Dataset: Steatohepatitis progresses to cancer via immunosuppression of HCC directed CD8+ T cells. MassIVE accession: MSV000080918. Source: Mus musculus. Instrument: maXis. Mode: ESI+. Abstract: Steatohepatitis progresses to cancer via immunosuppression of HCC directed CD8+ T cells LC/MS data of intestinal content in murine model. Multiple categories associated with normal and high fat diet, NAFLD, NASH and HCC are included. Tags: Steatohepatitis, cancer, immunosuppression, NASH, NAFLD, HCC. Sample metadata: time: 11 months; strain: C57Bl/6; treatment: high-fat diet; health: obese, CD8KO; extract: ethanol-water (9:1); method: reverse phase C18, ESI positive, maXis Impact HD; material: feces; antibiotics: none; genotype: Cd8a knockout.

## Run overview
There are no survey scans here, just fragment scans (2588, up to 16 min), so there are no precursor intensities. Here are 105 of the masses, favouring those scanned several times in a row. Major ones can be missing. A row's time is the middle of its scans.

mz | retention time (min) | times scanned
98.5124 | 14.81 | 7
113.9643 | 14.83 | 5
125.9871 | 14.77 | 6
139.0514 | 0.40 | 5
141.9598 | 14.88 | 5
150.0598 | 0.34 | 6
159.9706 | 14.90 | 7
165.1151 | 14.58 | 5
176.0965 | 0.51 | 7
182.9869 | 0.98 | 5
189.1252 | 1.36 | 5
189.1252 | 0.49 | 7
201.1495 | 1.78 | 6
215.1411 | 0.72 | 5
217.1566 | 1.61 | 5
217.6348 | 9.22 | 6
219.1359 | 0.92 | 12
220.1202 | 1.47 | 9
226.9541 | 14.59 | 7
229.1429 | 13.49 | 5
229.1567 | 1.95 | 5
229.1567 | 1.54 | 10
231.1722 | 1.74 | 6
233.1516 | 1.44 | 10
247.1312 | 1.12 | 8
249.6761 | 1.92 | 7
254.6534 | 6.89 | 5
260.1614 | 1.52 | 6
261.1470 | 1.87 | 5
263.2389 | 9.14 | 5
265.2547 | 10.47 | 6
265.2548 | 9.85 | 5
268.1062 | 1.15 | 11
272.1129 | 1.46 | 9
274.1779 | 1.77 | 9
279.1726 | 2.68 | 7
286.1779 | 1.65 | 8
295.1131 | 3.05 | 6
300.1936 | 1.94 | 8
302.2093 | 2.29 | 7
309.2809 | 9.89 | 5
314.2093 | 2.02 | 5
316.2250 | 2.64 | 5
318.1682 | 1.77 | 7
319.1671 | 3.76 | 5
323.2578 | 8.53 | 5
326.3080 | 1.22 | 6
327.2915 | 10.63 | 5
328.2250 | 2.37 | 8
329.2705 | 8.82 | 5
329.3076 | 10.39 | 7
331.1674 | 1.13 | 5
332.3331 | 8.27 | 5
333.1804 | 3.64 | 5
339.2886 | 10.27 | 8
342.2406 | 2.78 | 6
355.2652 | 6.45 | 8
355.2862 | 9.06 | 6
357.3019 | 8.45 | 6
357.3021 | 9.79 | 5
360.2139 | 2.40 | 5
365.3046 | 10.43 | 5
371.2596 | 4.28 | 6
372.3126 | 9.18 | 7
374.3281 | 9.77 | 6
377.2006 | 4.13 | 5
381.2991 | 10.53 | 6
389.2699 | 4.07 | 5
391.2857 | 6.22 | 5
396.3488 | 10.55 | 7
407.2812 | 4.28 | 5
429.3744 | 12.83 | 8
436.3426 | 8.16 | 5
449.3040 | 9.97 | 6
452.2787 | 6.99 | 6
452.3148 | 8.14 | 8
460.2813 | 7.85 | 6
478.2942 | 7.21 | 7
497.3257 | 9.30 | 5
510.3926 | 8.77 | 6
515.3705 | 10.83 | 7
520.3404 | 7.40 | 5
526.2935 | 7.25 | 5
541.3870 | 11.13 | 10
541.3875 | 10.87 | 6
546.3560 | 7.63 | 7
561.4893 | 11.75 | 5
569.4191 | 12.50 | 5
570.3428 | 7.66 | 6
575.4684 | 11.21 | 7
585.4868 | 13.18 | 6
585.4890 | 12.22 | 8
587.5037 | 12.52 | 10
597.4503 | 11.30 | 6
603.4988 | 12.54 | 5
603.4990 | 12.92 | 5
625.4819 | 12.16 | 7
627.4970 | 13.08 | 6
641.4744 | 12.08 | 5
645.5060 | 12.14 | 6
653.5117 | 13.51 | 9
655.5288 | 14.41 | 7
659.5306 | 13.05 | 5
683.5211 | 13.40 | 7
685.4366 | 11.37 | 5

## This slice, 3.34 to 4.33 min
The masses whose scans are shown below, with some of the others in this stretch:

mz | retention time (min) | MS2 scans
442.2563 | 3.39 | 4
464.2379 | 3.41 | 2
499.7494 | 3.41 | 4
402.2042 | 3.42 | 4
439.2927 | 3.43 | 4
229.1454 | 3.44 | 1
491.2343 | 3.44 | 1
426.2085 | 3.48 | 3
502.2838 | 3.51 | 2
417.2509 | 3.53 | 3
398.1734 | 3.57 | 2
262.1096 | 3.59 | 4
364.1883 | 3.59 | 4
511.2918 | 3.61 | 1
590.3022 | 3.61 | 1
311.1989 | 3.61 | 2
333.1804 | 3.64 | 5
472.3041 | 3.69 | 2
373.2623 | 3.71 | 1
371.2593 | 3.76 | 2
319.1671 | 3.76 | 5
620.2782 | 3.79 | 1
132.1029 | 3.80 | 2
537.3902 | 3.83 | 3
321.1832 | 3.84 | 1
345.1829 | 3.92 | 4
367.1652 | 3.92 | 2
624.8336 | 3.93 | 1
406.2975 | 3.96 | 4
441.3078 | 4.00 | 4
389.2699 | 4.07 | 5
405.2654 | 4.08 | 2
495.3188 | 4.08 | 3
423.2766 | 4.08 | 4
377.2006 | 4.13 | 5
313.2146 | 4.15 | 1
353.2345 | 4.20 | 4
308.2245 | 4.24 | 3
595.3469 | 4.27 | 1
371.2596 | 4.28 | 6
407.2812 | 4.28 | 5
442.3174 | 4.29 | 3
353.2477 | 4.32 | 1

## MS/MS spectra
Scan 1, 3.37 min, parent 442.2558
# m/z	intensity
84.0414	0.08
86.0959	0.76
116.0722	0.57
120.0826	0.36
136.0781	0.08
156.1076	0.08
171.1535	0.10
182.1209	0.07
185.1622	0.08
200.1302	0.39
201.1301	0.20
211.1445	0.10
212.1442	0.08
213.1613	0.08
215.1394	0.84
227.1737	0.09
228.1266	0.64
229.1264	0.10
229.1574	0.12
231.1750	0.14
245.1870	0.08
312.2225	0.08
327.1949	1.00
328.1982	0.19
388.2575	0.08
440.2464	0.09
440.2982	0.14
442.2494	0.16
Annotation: Tentatively COC(=O)CCC(=O)NC(CC(C)C)C(=O)NC(C(=O)N1CCCC1C(=O)O)C(C)C or a related isomer (C21H35N3O7, [M+H]+).
Fragment ions:
- 327.1949 C16H27N2O5+
- 245.1870 C12H25N2O3+
- 231.1750 C16H23O+
- 227.1737 C12H23N2O2+
- 215.1394 C10H19N2O3+
- 213.1613 C11H21N2O2+
- 212.1442 C15H18N+
- 211.1445 C11H19N2O2+
- 201.1301 C14H17O+
- 200.1302 C10H18NO3+
- 136.0781 C8H10NO+
- 120.0826 C8H10N+
- 116.0722 C5H10NO2+
- 86.0959 C5H12N+
Candidates for C21H35N3O7 [M+H]+, with the chance of each:
- COC(=O)CCC(=O)NC(CC(C)C)C(=O)NC(C(=O)N1CCCC1C(=O)O)C(C)C: 0.11
- CC(C)CC(NC(=O)CCCC(=O)O)C(=O)NC(C(=O)N1CCCC1C(=O)O)C(C)C (in silico): 0.03
- none of these: 0.86

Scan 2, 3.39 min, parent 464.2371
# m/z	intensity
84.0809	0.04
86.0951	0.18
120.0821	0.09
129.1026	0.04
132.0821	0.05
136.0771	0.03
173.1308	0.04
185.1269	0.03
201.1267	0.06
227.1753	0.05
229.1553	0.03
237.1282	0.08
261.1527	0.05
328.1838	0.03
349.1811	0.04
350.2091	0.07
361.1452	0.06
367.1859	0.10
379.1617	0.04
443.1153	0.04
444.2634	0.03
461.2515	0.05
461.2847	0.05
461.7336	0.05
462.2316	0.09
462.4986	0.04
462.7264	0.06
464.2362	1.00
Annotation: Comes out with scan 1, and together they fit one molecule, C21H35N3O7, as [M+H]+ there and [M+Na]+ here. Tentatively COC(=O)CCC(=O)NC(CC(C)C)C(=O)NC(C(=O)N1CCCC1C(=O)O)C(C)C or a related isomer (C21H35N3O7, [M+Na]+). Class: Carboxylic acids and derivatives. This ion alone may not settle the call.
Fragment ions:
- 464.2362 C21H35N3NaO7+ precursor
- 349.1811 C18H25N2O5+
- 328.1838 C13H27N3NaO5+
- 185.1269 C7H18N2NaO2+
- 136.0771 C8H10NO+
- 132.0821 C9H10N+
- 129.1026 C6H13N2O+
- 120.0821 C8H10N+
- 86.0951 C5H12N+
- 84.0809 C5H10N+

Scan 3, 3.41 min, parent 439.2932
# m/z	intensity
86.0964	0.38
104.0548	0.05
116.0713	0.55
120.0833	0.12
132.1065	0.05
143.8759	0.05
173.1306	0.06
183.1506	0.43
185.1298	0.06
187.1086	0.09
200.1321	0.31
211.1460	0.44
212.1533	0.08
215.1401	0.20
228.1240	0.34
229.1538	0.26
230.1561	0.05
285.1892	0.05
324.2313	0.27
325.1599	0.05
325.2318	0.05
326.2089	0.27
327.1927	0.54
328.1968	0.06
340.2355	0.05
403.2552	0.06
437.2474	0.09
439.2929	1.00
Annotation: Ion C22H39N4O5+, likely [M+H]+ of C22H38N4O5; structure open.
Fragment ions:
- 439.2929 C22H39N4O5+ precursor
- 327.1927 C16H27N2O5+
- 326.2089 C16H28N3O4+
- 324.2313 C17H30N3O3+
- 285.1892 C19H25O2+
- 229.1538 C11H21N2O3+
- 228.1240 C11H18NO4+
- 215.1401 C10H19N2O3+
- 211.1460 C11H19N2O2+
- 187.1086 C8H15N2O3+
- 185.1298 C9H17N2O2+
- 183.1506 C10H19N2O+
- 173.1306 C8H17N2O2+
- 116.0713 C5H10NO2+
- 86.0964 C5H12N+

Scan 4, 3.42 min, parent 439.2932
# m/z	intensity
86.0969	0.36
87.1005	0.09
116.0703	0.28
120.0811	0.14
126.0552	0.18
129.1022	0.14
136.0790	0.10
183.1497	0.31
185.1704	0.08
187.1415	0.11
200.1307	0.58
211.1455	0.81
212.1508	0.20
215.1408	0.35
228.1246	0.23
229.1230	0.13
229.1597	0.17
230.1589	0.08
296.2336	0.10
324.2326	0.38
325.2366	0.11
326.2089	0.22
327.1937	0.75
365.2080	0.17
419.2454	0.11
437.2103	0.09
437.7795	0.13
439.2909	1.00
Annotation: Ion C22H39N4O5+, likely [M+H]+ of C22H38N4O5; structure open. Class: Polypeptides.
Fragment ions:
- 439.2909 C22H39N4O5+ precursor
- 365.2080 C19H29N2O5+ (loss of C3H10N2)
- 326.2089 C16H28N3O4+
- 296.2336 C16H30N3O2+
- 229.1597 C16H21O+
- 229.1230 C15H17O2+
- 228.1246 C11H18NO4+
- 215.1408 C10H19N2O3+
- 211.1455 C11H19N2O2+
- 200.1307 C10H18NO3+
- 183.1497 C10H19N2O+
- 129.1022 C6H13N2O+
- 126.0552 C6H8NO2+
- 120.0811 C8H10N+
- 116.0703 C5H10NO2+
- 86.0969 C5H12N+
Candidates for C22H38N4O5 [M+H]+, with the chance of each:
- CCC(C)C(N)C(=O)N1CCCC1C(=O)NC(CC(C)C)C(=O)N1CCCC1C(=O)O (in silico): 0.05
- CC(C)CC(N)C(=O)N1CCCC1C(=O)NC(CC(C)C)C(=O)N1CCCC1C(=O)O (in silico): 0.04
- CCC(C)C(NC(=O)C1CCCN1C(=O)C(N)CC(C)C)C(=O)N1CCCC1C(=O)O (in silico): 0.03
- none of these: 0.88

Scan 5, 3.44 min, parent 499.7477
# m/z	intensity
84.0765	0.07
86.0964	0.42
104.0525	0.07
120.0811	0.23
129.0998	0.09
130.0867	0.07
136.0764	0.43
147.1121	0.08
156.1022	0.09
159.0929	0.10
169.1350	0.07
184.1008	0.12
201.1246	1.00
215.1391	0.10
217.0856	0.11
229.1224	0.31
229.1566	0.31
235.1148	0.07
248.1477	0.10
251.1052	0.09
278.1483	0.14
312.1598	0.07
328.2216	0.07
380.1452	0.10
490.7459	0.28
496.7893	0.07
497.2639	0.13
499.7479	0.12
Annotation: Fragments with one fitting formula: 147.1121 C6H15N2O2+, 86.0964 C5H12N+. Formula: undetermined. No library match.

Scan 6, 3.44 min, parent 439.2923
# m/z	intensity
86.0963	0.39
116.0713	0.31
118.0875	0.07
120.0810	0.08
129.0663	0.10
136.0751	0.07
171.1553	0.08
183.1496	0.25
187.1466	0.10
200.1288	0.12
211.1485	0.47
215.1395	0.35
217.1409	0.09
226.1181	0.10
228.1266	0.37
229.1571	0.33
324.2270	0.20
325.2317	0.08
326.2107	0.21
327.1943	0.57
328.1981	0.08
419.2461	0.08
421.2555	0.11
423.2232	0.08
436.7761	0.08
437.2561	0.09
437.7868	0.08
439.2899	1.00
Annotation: Ion C22H39N4O5+, likely [M+H]+ of C22H38N4O5; structure open.
Fragment ions:
- 439.2899 C22H39N4O5+ precursor
- 324.2270 C17H30N3O3+
- 226.1181 C10H16N3O3+
- 215.1395 C10H19N2O3+
- 211.1485 C16H19+
- 200.1288 C10H18NO3+
- 187.1466 C9H19N2O2+
- 183.1496 C10H19N2O+
- 136.0751 C8H10NO+
- 129.0663 C5H9N2O2+
- 120.0810 C8H10N+
- 118.0875 C5H12NO2+
- 116.0713 C5H10NO2+
- 86.0963 C5H12N+

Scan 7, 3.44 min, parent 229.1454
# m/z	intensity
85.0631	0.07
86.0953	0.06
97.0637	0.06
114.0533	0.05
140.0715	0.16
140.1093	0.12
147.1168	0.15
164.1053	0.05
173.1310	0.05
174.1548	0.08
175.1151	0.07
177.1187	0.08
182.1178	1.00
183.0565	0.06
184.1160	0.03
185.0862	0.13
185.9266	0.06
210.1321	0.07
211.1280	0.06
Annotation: Tentative composition C12H21O4+. This scan alone may not settle the call. Much of the strong signal is not assigned to this ion.

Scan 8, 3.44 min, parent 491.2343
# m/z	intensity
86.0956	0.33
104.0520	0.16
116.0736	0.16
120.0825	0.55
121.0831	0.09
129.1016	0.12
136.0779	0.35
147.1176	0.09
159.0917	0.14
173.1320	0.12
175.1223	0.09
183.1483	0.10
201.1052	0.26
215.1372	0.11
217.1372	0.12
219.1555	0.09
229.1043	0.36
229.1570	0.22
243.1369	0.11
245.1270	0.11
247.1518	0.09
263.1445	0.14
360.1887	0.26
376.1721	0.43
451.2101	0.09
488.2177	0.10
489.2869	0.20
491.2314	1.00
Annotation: Ion C24H35N4O5S+, likely [M+H]+ of C24H34N4O5S; structure open.
Fragment ions:
- 491.2314 C24H35N4O5S+ precursor
- 376.1721 C19H26N3O3S+
- 219.1555 C10H23N2OS+
- 217.1372 C10H21N2OS+
- 183.1483 C10H19N2O+
- 175.1223 C11H15N2+
- 173.1320 C13H17+
- 159.0917 C10H11N2+
- 147.1176 C11H15+
- 129.1016 C6H13N2O+
- 120.0825 C8H10N+
- 104.0520 C4H10NS+
- 86.0956 C5H12N+
Candidates for C24H34N4O5S [M+H]+, with the chance of each:
- CSCCC(N)C(=O)N1CCCC1C(=O)NC(Cc1ccccc1)C(=O)N1CCCC1C(=O)O (in silico): 0.16
- CSCCC(NC(=O)C1CCCN1)C(=O)NC(Cc1ccccc1)C(=O)N1CCCC1C(=O)O (in silico): 0.03
- none of these: 0.81

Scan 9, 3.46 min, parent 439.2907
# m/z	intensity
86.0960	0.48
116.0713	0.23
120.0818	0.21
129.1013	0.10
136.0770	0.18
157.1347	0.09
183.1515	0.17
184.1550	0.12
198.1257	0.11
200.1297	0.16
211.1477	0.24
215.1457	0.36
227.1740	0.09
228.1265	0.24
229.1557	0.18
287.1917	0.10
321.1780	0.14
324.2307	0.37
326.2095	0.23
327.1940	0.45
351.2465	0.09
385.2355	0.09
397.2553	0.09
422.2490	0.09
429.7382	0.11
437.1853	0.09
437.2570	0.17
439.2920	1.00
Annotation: Ion C22H39N4O5+, likely [M+H]+ of C22H38N4O5; structure open. This scan alone may not settle the call.
Fragment ions:
- 439.2920 C22H39N4O5+ precursor
- 324.2307 C17H30N3O3+
- 229.1557 C11H21N2O3+
- 227.1740 C12H23N2O2+
- 215.1457 C15H19O+
- 211.1477 C16H19+
- 200.1297 C10H18NO3+
- 198.1257 C9H16N3O2+
- 183.1515 C10H19N2O+
- 157.1347 C8H17N2O+
- 136.0770 C8H10NO+
- 129.1013 C6H13N2O+
- 120.0818 C8H10N+
- 116.0713 C5H10NO2+
- 86.0960 C5H12N+
Candidates for C22H38N4O5 [M+H]+, with the chance of each:
- CCC(C)C(N)C(=O)N1CCCC1C(=O)NC(CC(C)C)C(=O)N1CCCC1C(=O)O (in silico): 0.04
- CC(C)CC(N)C(=O)N1CCCC1C(=O)NC(CC(C)C)C(=O)N1CCCC1C(=O)O (in silico): 0.04
- CCC(C)C(NC(=O)C1CCCN1C(=O)C(N)CC(C)C)C(=O)N1CCCC1C(=O)O (in silico): 0.03
- none of these: 0.89

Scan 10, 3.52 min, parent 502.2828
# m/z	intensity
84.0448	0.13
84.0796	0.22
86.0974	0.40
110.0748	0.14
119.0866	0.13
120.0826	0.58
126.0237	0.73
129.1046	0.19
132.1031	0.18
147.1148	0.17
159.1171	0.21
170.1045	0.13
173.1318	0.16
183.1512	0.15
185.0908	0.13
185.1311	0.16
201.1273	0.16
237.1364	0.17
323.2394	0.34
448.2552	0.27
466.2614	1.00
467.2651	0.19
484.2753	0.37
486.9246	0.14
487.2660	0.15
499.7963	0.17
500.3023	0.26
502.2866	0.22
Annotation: Tentative composition C25H44NO7S+. This scan alone may not settle the call.
Fragment ions:
- 502.2866 C25H44NO7S+ precursor
- 484.2753 C25H42NO6S+ (loss of H2O)
- 466.2614 C25H40NO5S+ (loss of 2 H2O)
- 448.2552 C25H38NO4S+ (loss of 3 H2O)
- 201.1273 C14H17O+
- 185.1311 C14H17+
- 173.1318 C13H17+
- 159.1171 C12H15+
- 132.1031 C6H14NO2+
- 126.0237 C2H8NO3S+
- 120.0826 C8H10N+
- 119.0866 C9H11+
- 86.0974 C5H12N+
- 84.0796 C5H10N+
- 84.0448 C4H6NO+
Candidates for C25H43NO7S [M+H]+, with the chance of each:
- CC(CC(=O)NCCS(=O)(=O)O)C1CCC2C3C(O)CC4CC(O)CCC4(C)C3CC(O)C12C: 0.16
- CC12CCC(O)CC1CC(O)C1C2CC(O)C2(C)C(CCCC(=O)NCCS(=O)(=O)O)CCC12: 0.05
- none of these: 0.79

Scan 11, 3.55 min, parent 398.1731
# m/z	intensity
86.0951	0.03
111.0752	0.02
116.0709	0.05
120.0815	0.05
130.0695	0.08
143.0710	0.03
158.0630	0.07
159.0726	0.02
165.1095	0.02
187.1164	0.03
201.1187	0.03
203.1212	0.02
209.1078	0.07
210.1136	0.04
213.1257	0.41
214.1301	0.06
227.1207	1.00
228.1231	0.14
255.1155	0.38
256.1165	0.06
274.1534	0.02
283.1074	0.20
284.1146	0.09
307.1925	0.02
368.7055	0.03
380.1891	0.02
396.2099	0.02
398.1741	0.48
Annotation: Ion C21H24N3O5+, likely [M+H]+ of C21H23N3O5; structure open.
Fragment ions:
- 398.1741 C21H24N3O5+ precursor
- 283.1074 C16H15N2O3+
- 227.1207 C14H15N2O+
- 213.1257 C10H17N2O3+
- 210.1136 C11H16NO3+
- 209.1078 C14H13N2+
- 120.0815 C8H10N+
- 116.0709 C5H10NO2+
Candidates for C21H23N3O5 [M+H]+, with the chance of each:
- O=C(Cc1c[nH]c2ccccc12)C(=O)N1CCCC1C(=O)N1CCCC1C(=O)O (in silico): 0.21
- none of these: 0.79

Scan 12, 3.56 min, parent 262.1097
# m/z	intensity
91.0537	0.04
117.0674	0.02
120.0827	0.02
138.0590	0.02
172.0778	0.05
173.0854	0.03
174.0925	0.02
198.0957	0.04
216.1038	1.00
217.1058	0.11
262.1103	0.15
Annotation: Ion C14H16NO4+, likely [M+H]+ of C14H15NO4; structure open.
Fragment ions:
- 262.1103 C14H16NO4+ precursor
- 216.1038 C13H14NO2+ (loss of CH2O2)
- 172.0778 C11H10NO+ (loss of C3H6O3)
- 91.0537 C7H7+

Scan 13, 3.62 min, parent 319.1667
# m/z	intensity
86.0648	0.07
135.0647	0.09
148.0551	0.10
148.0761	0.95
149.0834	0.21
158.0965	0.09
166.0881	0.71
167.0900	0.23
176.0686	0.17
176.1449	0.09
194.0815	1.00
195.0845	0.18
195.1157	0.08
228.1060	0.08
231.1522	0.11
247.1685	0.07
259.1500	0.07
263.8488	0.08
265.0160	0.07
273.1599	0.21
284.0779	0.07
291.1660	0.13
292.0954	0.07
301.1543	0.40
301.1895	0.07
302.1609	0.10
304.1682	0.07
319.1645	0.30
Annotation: Ion C17H23N2O4+, likely [M+H]+ of C17H22N2O4; structure open.
Fragment ions:
- 319.1645 C17H23N2O4+ precursor
- 301.1543 C17H21N2O3+ (loss of H2O)
- 273.1599 C16H21N2O2+ (loss of CH2O2)
- 231.1522 C14H19N2O+ (loss of C3H4O3)
- 194.0815 C10H12NO3+
- 176.1449 C12H18N+
- 166.0881 C9H12NO2+
- 158.0965 C11H12N+
- 148.0761 C9H10NO+
- 135.0647 C5H11O4+

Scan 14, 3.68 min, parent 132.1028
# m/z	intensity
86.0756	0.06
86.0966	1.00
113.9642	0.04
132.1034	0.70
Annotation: Ion C6H14NO2+, likely [M+H]+ of C6H13NO2; structure open. Class: Carboxylic acids and derivatives.
Fragment ions:
- 132.1034 C6H14NO2+ precursor
- 86.0966 C5H12N+ (loss of CH2O2)
Candidates for C6H13NO2 [M+H]+, with the chance of each:
- Isoleucine, CCC(C)C(N)C(=O)O: 0.27
- Leucine, CC(C)CC(N)C(=O)O: 0.05
- none of these: 0.68

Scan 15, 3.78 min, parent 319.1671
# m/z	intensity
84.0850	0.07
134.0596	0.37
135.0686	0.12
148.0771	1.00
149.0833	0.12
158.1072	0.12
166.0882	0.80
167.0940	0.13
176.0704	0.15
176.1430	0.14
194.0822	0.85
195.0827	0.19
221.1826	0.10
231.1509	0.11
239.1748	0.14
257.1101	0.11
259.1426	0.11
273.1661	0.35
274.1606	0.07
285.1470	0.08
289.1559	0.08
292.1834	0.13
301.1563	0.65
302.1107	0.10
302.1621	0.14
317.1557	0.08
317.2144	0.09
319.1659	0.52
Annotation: Ion C17H23N2O4+, likely [M+H]+ of C17H22N2O4; structure open.
Fragment ions:
- 319.1659 C17H23N2O4+ precursor
- 301.1563 C17H21N2O3+ (loss of H2O)
- 289.1559 C16H21N2O3+ (loss of CH2O)
- 259.1426 C15H19N2O2+ (loss of C2H4O2)
- 231.1509 C14H19N2O+ (loss of C3H4O3)
- 194.0822 C10H12NO3+
- 176.1430 C12H18N+
- 176.0704 C10H10NO2+
- 166.0882 C9H12NO2+
- 148.0771 C9H10NO+
- 134.0596 C8H8NO+

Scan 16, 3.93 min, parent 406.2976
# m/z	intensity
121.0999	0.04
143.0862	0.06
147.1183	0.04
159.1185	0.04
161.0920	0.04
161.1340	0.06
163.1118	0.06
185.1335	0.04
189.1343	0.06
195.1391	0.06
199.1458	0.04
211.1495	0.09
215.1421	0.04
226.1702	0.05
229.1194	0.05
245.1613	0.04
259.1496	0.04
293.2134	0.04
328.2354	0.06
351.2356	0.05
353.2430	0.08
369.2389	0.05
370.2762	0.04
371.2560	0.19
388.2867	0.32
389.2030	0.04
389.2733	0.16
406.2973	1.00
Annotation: Composition C24H40NO4+; not identified further.
Fragment ions:
- 406.2973 C24H40NO4+ precursor
- 389.2733 C24H37O4+ (loss of NH3)
- 388.2867 C24H38NO3+ (loss of H2O)
- 371.2560 C24H35O3+ (loss of H2O + NH3)
- 370.2762 C24H36NO2+ (loss of 2 H2O)
- 293.2134 C18H29O3+
- 215.1421 C15H19O+
- 211.1495 C16H19+
- 195.1391 C12H19O2+
- 185.1335 C14H17+
- 163.1118 C11H15O+
- 161.1340 C12H17+
- 159.1185 C12H15+
- 147.1183 C11H15+
- 143.0862 C11H11+
- 121.0999 C9H13+
Candidates, with the chance of each:
- 3,12-Diketocholanic acid, CC(CCC(=O)O)C1CCC2C3CCC4CC(=O)CCC4(C)C3CC(=O)C12C as [M+NH4]+: 0.19
- 7alpha-hydroxy-3-oxochol-4-en-24-oate, CC(CCC(=O)O)C1CCC2C3C(O)CC4=CC(=O)CCC4(C)C3CCC12C as [M+NH4]+: 0.05
- 3,7-Diketocholanic acid, CC(CCC(=O)O)C1CCC2C3C(=O)CC4CC(=O)CCC4(C)C3CCC12C as [M+NH4]+: 0.04
- CC(CCC(=O)O)C1CCC2C3C(O)CC4CC(N)CCC4(C)C3CC(=O)C12C as [M+H]+: 0.04
- none of these: 0.68

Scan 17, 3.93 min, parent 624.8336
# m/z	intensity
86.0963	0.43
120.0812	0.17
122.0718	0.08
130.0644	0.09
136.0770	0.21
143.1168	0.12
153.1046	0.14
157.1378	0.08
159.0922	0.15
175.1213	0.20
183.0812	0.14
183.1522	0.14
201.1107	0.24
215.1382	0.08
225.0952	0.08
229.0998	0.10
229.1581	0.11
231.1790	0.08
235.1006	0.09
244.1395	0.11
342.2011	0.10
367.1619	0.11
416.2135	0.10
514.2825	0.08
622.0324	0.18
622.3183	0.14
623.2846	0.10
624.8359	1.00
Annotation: Fragments with one fitting formula: 153.1046 C8H13N2O+, 86.0963 C5H12N+. Formula: undetermined. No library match.

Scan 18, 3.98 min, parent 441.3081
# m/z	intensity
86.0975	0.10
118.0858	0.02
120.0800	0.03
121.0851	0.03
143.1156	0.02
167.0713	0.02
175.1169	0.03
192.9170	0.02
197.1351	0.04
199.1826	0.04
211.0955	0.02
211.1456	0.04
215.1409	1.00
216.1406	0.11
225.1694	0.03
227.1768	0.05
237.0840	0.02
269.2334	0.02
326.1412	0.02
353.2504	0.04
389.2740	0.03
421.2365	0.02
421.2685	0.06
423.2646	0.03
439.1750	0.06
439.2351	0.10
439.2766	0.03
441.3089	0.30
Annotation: Ion C22H41N4O5+, likely [M+H]+ of C22H40N4O5; structure open. Class: Polypeptides.
Fragment ions:
- 441.3089 C22H41N4O5+ precursor
- 227.1768 C12H23N2O2+
- 216.1406 C14H18NO+
- 215.1409 C10H19N2O3+
- 211.1456 C11H19N2O2+
- 199.1826 C11H23N2O+
- 86.0975 C5H12N+
Candidates for C22H40N4O5 [M+H]+, with the chance of each:
- CC(C)CC(N)C(=O)NC(CC(C)C)C(=O)N1CCCC1C(=O)NC(C(=O)O)C(C)C (in silico): 0.05
- CCC(C)C(NC(=O)C(N)CC(C)C)C(=O)N1CCCC1C(=O)NC(C(=O)O)C(C)C (in silico): 0.03
- CCC(C)C(N)C(=O)NC(CC(C)C)C(=O)N1CCCC1C(=O)NC(C(=O)O)C(C)C (in silico): 0.03
- none of these: 0.89

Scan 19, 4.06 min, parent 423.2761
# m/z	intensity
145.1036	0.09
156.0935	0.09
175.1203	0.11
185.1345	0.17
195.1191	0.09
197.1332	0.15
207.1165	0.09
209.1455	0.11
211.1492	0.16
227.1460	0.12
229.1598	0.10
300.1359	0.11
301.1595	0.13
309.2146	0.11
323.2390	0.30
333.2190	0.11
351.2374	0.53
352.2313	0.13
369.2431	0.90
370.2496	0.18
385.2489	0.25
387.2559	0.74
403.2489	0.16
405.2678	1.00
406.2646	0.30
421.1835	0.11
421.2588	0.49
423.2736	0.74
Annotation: Composition C24H39O6+; not identified further.
Fragment ions:
- 423.2736 C24H39O6+ precursor
- 405.2678 C24H37O5+ (loss of H2O)
- 387.2559 C24H35O4+ (loss of 2 H2O)
- 369.2431 C24H33O3+ (loss of 3 H2O)
- 351.2374 C24H31O2+
- 333.2190 C24H29O+
- 323.2390 C23H31O+
- 229.1598 C16H21O+
- 227.1460 C16H19O+
- 211.1492 C16H19+
- 207.1165 C16H15+
- 197.1332 C15H17+
- 195.1191 C15H15+
- 185.1345 C14H17+
- 145.1036 C11H13+
Candidates for C24H38O6 [M+H]+, with the chance of each:
- CC(CCC(=O)O)C1CCC2C3C(O)CC4CC(O)CCC4(C)C3C(=O)C(O)C12C: 0.19
- CC(CCC(=O)O)C1CCC2C3C(O)CC4CC(O)CCC4(C)C3C(O)C(=O)C12C: 0.07
- CC(CCC(=O)O)C1CCC2C3C(O)CC4CC(O)CCC4(C)C3(O)CC(=O)C12C: 0.06
- none of these: 0.68

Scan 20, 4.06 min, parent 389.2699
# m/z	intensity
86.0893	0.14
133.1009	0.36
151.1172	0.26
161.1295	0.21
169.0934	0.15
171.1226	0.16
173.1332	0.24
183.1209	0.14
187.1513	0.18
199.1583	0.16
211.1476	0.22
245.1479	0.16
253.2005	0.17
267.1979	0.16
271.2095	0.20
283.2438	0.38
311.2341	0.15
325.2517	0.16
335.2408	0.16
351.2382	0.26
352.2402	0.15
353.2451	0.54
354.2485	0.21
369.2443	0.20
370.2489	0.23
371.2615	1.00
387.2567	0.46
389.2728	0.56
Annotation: Composition C24H37O4+; not identified further.
Fragment ions:
- 389.2728 C24H37O4+ precursor
- 371.2615 C24H35O3+ (loss of H2O)
- 353.2451 C24H33O2+ (loss of 2 H2O)
- 335.2408 C24H31O+ (loss of 3 H2O)
- 325.2517 C23H33O+ (loss of CH2O2 + H2O)
- 283.2438 C21H31+
- 271.2095 C19H27O+
- 267.1979 C16H27O3+
- 211.1476 C16H19+
- 173.1332 C13H17+
- 133.1009 C10H13+
Candidates for C24H36O4 [M+H]+, with the chance of each:
- 3,12-Diketocholanic acid, CC(CCC(=O)O)C1CCC2C3CCC4CC(=O)CCC4(C)C3CC(=O)C12C: 0.20
- none of these: 0.80

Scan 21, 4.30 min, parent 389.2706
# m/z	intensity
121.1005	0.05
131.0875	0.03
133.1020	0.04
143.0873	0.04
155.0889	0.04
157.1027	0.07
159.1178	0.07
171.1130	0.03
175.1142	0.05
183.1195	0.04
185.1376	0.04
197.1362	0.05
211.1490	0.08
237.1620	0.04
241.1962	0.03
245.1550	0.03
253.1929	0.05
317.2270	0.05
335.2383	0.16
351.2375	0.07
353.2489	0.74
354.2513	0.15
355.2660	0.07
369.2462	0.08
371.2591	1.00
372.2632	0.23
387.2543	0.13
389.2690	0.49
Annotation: Composition C24H37O4+; not identified further.
Fragment ions:
- 389.2690 C24H37O4+ precursor
- 371.2591 C24H35O3+ (loss of H2O)
- 353.2489 C24H33O2+ (loss of 2 H2O)
- 335.2383 C24H31O+ (loss of 3 H2O)
- 317.2270 C24H29+
- 211.1490 C16H19+
- 175.1142 C12H15O+
- 159.1178 C12H15+
- 157.1027 C12H13+
- 133.1020 C10H13+
- 121.1005 C9H13+

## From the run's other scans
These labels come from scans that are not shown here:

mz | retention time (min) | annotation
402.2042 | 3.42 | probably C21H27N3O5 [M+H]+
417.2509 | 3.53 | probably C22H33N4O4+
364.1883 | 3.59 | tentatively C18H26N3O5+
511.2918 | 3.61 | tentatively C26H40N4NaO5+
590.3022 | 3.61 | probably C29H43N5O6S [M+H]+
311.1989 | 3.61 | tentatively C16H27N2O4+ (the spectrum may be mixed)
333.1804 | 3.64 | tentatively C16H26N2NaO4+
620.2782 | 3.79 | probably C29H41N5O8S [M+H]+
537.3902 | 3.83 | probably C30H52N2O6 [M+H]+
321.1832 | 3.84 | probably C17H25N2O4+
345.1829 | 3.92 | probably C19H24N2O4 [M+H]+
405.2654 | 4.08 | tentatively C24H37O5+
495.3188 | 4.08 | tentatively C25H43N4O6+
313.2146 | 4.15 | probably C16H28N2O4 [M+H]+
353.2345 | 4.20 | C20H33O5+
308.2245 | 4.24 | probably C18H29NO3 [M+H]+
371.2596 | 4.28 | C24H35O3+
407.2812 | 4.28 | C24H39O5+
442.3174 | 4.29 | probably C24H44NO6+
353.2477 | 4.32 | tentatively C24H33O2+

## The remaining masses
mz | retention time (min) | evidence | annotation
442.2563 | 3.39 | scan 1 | tentatively COC(=O)CCC(=O)NC(CC(C)C)C(=O)NC(C(=O)N1CCCC1C(=O)O)C(C)C or an isomer, C21H35N3O7 [M+H]+
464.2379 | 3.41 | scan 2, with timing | probably [M+Na]+ of the molecule that gives 442.2563 (C21H35N3O7)
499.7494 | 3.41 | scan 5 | unlabelled
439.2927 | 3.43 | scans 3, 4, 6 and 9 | probably C22H38N4O5 [M+H]+
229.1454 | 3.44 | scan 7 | tentatively C12H21O4+ (the spectrum may be mixed)
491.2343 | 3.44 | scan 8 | probably C24H34N4O5S [M+H]+
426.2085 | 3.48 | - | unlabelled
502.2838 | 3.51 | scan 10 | tentatively C25H44NO7S+
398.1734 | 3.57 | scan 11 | probably C21H23N3O5 [M+H]+
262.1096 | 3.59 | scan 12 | probably C14H15NO4 [M+H]+
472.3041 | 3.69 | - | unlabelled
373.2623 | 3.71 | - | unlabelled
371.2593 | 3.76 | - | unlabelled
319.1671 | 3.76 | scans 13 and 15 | probably C17H22N2O4 [M+H]+
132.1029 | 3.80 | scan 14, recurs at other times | probably C6H13NO2 [M+H]+ (perhaps background, or a peak's tail)
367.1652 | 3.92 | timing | probably [M+Na]+ of the molecule that gives 345.1829 (C19H24N2O4)
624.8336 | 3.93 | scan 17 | unlabelled
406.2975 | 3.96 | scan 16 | C24H40NO4+
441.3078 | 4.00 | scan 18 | probably C22H40N4O5 [M+H]+
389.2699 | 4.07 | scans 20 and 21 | C24H37O4+
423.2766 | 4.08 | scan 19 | C24H39O6+
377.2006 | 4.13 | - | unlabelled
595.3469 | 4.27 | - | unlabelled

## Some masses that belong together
- At 3.39 min, 2 masses probably come from one molecule, tentatively COC(=O)CCC(=O)NC(CC(C)C)C(=O)NC(C(=O)N1CCCC1C(=O)O)C(C)C or an isomer (C21H35N3O7): 442.2563 [M+H]+ and 464.2379 [M+Na]+.
- At 3.92 min, 2 masses probably come from one molecule, C19H24N2O4: 345.1829 [M+H]+ and 367.1652 [M+Na]+.